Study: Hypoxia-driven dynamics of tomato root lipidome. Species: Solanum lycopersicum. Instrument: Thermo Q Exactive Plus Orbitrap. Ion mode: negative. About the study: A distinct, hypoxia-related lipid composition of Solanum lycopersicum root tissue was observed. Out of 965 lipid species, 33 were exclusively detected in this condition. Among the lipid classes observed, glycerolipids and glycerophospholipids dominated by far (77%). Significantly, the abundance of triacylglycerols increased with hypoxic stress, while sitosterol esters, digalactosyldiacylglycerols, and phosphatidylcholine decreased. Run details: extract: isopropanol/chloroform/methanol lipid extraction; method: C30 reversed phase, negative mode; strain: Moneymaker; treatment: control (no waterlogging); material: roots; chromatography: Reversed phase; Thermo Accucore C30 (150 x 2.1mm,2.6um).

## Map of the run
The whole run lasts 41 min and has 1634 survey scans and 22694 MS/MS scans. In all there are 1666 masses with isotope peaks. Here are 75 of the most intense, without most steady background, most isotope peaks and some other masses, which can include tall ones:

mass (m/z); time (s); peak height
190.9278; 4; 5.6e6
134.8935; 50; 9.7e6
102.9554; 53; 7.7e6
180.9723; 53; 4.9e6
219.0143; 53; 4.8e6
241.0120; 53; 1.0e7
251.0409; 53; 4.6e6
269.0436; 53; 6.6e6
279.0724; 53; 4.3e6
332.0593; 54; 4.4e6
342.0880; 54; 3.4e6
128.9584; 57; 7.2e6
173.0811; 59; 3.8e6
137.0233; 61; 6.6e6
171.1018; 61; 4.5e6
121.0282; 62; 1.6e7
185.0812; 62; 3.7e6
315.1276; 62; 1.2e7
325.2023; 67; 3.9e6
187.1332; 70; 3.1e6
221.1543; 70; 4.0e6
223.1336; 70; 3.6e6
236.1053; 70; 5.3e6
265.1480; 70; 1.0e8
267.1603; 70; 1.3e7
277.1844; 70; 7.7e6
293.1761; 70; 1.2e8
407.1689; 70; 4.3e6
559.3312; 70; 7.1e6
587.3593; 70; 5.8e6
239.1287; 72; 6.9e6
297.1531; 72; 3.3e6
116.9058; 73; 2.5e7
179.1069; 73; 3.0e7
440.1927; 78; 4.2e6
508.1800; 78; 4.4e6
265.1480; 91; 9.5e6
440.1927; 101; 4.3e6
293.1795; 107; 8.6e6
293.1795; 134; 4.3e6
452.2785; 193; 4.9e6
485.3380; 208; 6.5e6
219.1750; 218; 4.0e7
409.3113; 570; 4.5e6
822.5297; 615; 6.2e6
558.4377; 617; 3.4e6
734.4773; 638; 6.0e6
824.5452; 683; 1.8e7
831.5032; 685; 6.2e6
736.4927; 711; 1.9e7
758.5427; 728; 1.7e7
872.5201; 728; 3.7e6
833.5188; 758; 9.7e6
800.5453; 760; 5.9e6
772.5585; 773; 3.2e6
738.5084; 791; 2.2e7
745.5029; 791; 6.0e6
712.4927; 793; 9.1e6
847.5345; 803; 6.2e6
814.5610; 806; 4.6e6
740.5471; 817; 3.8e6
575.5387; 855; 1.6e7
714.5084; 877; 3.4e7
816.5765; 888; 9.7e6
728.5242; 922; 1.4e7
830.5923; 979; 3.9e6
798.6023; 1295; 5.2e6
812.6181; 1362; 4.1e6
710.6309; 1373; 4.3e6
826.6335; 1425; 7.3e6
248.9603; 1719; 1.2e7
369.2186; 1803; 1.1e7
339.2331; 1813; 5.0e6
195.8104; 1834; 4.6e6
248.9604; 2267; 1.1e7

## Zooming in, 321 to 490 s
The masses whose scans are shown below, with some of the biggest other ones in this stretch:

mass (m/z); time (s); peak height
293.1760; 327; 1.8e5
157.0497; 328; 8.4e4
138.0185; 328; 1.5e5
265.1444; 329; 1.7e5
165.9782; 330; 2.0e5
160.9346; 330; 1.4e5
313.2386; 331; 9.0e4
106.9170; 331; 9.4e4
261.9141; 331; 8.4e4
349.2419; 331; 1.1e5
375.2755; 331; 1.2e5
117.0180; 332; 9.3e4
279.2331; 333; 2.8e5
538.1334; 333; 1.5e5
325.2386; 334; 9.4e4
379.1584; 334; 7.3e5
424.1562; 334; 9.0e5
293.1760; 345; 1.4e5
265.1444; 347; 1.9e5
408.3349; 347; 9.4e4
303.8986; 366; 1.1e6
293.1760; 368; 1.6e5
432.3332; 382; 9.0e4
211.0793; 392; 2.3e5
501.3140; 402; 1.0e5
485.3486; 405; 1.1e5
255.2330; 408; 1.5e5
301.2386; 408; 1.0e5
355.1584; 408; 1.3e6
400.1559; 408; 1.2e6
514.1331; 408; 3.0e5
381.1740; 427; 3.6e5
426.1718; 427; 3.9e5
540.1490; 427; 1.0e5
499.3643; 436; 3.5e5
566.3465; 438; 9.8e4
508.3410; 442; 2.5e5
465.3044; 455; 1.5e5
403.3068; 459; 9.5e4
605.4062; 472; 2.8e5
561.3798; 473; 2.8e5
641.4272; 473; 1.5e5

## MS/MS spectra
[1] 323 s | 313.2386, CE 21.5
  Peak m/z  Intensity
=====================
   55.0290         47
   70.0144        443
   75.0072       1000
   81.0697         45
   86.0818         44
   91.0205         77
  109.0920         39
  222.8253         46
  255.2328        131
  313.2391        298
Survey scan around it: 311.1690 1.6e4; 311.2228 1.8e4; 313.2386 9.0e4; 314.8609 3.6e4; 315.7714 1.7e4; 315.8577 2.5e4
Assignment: C18H33O4-; most likely C18H34O4 as [M-H]-. No structure assigned. Some main peaks are unassigned, so the spectrum may be mixed.

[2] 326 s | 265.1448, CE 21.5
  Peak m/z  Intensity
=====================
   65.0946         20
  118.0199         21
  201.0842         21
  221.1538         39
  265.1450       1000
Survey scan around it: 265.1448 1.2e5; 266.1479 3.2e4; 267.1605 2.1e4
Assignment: Ion formula C15H21O4-; adduct and structure open.

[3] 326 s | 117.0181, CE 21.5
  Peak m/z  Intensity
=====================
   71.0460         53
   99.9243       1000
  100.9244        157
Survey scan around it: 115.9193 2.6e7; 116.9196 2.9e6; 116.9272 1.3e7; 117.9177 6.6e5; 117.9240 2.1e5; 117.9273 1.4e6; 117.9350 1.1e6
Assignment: Reads as inorganic or metal-containing ion. Confidence 0.80. The spectrum may be mixed.

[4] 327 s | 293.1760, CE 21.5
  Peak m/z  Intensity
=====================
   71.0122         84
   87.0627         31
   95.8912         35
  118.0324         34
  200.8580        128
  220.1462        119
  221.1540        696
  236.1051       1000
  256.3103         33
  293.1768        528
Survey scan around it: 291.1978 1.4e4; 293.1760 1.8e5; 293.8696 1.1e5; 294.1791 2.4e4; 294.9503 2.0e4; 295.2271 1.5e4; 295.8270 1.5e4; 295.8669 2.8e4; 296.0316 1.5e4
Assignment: C17H25O4-; most likely C17H26O4 as [M-H]-. No structure assigned. Confidence 0.98.
Chance of each structure for C17H26O4 [M-H]-: CC(C)(C)C1=CC(O)(CCC(=O)O)C=C(C(C)(C)C)C1=O (0.37); CCOC(=O)C1=CC(O)(C(C)(C)C)C(=O)C(C(C)(C)C)=C1 (0.04); (3,5-ditert-butyl-4-hydroxyphenyl) 3-hydroxypropanoate, CC(C)(C)c1cc(OC(=O)CCO)cc(C(C)(C)C)c1O (0.04); not listed (0.55)
Peak formulas, by exact mass: 220.1462: C14H20O2-•; 221.1540: C14H21O2- (loss of C3H4O2); 236.1051: C13H16O4-•; 293.1768: precursor

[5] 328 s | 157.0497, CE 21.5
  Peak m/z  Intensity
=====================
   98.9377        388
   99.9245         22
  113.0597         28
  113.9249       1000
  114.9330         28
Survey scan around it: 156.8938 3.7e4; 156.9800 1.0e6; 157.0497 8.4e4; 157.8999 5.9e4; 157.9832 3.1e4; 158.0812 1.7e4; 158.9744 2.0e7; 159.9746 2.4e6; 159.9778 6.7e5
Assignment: Reads as inorganic or metal-containing ion. Confidence 0.80. The spectrum may be mixed.

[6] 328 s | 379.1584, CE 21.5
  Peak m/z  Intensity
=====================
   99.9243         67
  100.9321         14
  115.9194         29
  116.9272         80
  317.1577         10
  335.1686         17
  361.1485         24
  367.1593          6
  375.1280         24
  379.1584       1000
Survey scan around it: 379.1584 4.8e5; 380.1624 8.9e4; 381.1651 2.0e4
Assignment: Losses from the precursor: H2O to 361.1485, CO2 to 335.1686. No confident formula. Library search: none.

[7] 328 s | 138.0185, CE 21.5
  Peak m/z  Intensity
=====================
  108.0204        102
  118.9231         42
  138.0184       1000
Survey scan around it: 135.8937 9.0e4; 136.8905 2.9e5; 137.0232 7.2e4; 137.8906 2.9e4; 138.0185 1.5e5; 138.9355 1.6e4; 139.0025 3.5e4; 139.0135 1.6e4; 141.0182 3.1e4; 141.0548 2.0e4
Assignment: Reads as inorganic or metal-containing ion. This scan alone may not settle the call. Confidence 0.78.

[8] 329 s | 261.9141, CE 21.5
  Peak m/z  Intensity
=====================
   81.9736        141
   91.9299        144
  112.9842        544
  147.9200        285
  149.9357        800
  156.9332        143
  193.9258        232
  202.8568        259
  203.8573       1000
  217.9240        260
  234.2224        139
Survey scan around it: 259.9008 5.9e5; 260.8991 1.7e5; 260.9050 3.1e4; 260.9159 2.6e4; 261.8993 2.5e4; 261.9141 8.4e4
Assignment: Reads as inorganic or metal-containing ion. Confidence 0.80.

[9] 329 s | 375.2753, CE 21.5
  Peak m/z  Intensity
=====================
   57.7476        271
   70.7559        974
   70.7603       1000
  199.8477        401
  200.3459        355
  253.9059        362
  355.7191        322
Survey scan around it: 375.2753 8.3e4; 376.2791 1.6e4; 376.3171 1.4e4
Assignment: Best ion formula, uncertain: C20H39O6-. Some main peaks are unassigned, so the spectrum may be mixed.

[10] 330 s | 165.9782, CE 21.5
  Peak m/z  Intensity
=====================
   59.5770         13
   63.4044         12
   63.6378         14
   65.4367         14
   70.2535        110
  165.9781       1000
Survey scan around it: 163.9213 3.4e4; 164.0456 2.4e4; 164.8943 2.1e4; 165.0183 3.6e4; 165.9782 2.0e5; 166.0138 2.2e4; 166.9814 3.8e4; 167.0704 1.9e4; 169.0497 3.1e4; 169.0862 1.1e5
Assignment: Reads as inorganic or metal-containing ion. This scan alone may not settle the call. Confidence 0.78.

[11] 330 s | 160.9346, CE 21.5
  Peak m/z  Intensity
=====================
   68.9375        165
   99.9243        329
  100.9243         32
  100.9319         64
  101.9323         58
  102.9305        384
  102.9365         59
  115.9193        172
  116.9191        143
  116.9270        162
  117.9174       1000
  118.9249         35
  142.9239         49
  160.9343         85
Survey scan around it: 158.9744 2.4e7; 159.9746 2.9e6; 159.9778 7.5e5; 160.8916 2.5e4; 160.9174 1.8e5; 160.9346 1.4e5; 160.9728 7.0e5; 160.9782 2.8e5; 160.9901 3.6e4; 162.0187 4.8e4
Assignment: Reads as inorganic or metal-containing ion. Confidence 0.80. The spectrum may be mixed.

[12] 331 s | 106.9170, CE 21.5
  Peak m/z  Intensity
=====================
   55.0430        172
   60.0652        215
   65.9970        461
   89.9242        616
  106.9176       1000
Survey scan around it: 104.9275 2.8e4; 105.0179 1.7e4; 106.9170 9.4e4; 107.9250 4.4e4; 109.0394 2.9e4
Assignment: Reads as inorganic or metal-containing ion. This scan alone may not settle the call. Confidence 0.78.

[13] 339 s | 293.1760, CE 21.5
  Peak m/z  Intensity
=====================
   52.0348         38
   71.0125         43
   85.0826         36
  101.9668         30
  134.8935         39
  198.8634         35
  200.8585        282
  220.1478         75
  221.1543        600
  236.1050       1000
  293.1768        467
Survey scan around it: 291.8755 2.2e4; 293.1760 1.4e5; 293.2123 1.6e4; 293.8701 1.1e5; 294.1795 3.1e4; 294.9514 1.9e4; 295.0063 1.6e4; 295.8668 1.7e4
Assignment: C17H25O4-; most likely C17H26O4 as [M-H]-. No structure assigned. Confidence 0.97.
Chance of each structure for C17H26O4 [M-H]-: CC(C)(C)C1=CC(O)(CCC(=O)O)C=C(C(C)(C)C)C1=O (0.36); CCOC(=O)C1=CC(O)(C(C)(C)C)C(=O)C(C(C)(C)C)=C1 (0.04); (3,5-ditert-butyl-4-hydroxyphenyl) 3-hydroxypropanoate, CC(C)(C)c1cc(OC(=O)CCO)cc(C(C)(C)C)c1O (0.04); not listed (0.56)
Peak formulas, by exact mass: 221.1543: C14H21O2- (loss of C3H4O2); 236.1050: C13H16O4-•; 293.1768: precursor

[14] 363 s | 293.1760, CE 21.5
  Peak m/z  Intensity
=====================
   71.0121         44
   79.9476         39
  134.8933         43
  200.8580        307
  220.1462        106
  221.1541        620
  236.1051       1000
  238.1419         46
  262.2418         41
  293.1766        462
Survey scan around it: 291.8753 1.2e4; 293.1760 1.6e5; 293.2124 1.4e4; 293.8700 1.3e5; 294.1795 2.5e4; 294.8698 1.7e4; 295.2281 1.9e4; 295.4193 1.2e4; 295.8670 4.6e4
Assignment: C17H25O4-; most likely C17H26O4 as [M-H]-. No structure assigned. Confidence 0.97.
Chance of each structure for C17H26O4 [M-H]-: CC(C)(C)C1=CC(O)(CCC(=O)O)C=C(C(C)(C)C)C1=O (0.36); CCOC(=O)C1=CC(O)(C(C)(C)C)C(=O)C(C(C)(C)C)=C1 (0.04); (3,5-ditert-butyl-4-hydroxyphenyl) 3-hydroxypropanoate, CC(C)(C)c1cc(OC(=O)CCO)cc(C(C)(C)C)c1O (0.04); not listed (0.56)
Peak formulas, by exact mass: 220.1462: C14H20O2-•; 221.1541: C14H21O2- (loss of C3H4O2); 236.1051: C13H16O4-•; 293.1766: precursor

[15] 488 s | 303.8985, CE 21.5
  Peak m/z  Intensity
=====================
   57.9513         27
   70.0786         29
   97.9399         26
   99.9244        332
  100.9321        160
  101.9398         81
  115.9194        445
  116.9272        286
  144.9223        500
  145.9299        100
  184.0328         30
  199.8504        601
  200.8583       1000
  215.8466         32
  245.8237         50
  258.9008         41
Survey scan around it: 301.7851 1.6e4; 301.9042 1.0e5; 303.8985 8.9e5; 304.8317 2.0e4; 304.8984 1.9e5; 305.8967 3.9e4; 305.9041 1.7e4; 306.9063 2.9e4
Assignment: Reads as inorganic or metal-containing ion. Confidence 0.80.

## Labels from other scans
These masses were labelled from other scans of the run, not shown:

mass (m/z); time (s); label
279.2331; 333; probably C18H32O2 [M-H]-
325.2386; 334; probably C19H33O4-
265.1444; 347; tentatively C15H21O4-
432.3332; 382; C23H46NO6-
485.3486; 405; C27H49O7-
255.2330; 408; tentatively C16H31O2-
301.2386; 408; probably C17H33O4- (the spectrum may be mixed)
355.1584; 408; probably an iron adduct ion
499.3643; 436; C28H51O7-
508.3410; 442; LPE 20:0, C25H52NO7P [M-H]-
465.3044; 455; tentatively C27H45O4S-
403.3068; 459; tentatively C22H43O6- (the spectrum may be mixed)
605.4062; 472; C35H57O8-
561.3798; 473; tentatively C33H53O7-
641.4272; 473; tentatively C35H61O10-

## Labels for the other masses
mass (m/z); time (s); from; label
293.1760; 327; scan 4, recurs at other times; probably C17H26O4 [M-H]- (perhaps background, or a peak's tail)
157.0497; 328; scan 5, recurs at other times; probably an inorganic or metal-containing ion (perhaps background, or a peak's tail)
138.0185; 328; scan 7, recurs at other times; probably an inorganic or metal-containing ion (perhaps background, or a peak's tail)
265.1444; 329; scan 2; probably C15H21O4-
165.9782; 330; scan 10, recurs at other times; probably an inorganic or metal-containing ion (perhaps background, or a peak's tail)
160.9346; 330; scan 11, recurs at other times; probably an inorganic or metal-containing ion (perhaps background, or a peak's tail)
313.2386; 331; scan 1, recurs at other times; probably C18H34O4 [M-H]- (the spectrum may be mixed) (perhaps background, or a peak's tail)
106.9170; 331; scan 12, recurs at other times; probably an inorganic or metal-containing ion (perhaps background, or a peak's tail)
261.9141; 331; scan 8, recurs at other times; probably an inorganic or metal-containing ion (perhaps background, or a peak's tail)
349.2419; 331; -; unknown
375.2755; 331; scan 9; tentatively C20H39O6- (the spectrum may be mixed)
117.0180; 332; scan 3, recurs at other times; probably an inorganic or metal-containing ion (perhaps background, or a peak's tail)
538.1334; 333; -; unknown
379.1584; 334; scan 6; unknown
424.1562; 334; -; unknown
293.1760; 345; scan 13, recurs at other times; probably C17H26O4 [M-H]- (perhaps background, or a peak's tail)
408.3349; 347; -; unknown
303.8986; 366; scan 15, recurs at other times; probably an inorganic or metal-containing ion (perhaps background, or a peak's tail)
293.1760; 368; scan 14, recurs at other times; probably C17H26O4 [M-H]- (perhaps background, or a peak's tail)
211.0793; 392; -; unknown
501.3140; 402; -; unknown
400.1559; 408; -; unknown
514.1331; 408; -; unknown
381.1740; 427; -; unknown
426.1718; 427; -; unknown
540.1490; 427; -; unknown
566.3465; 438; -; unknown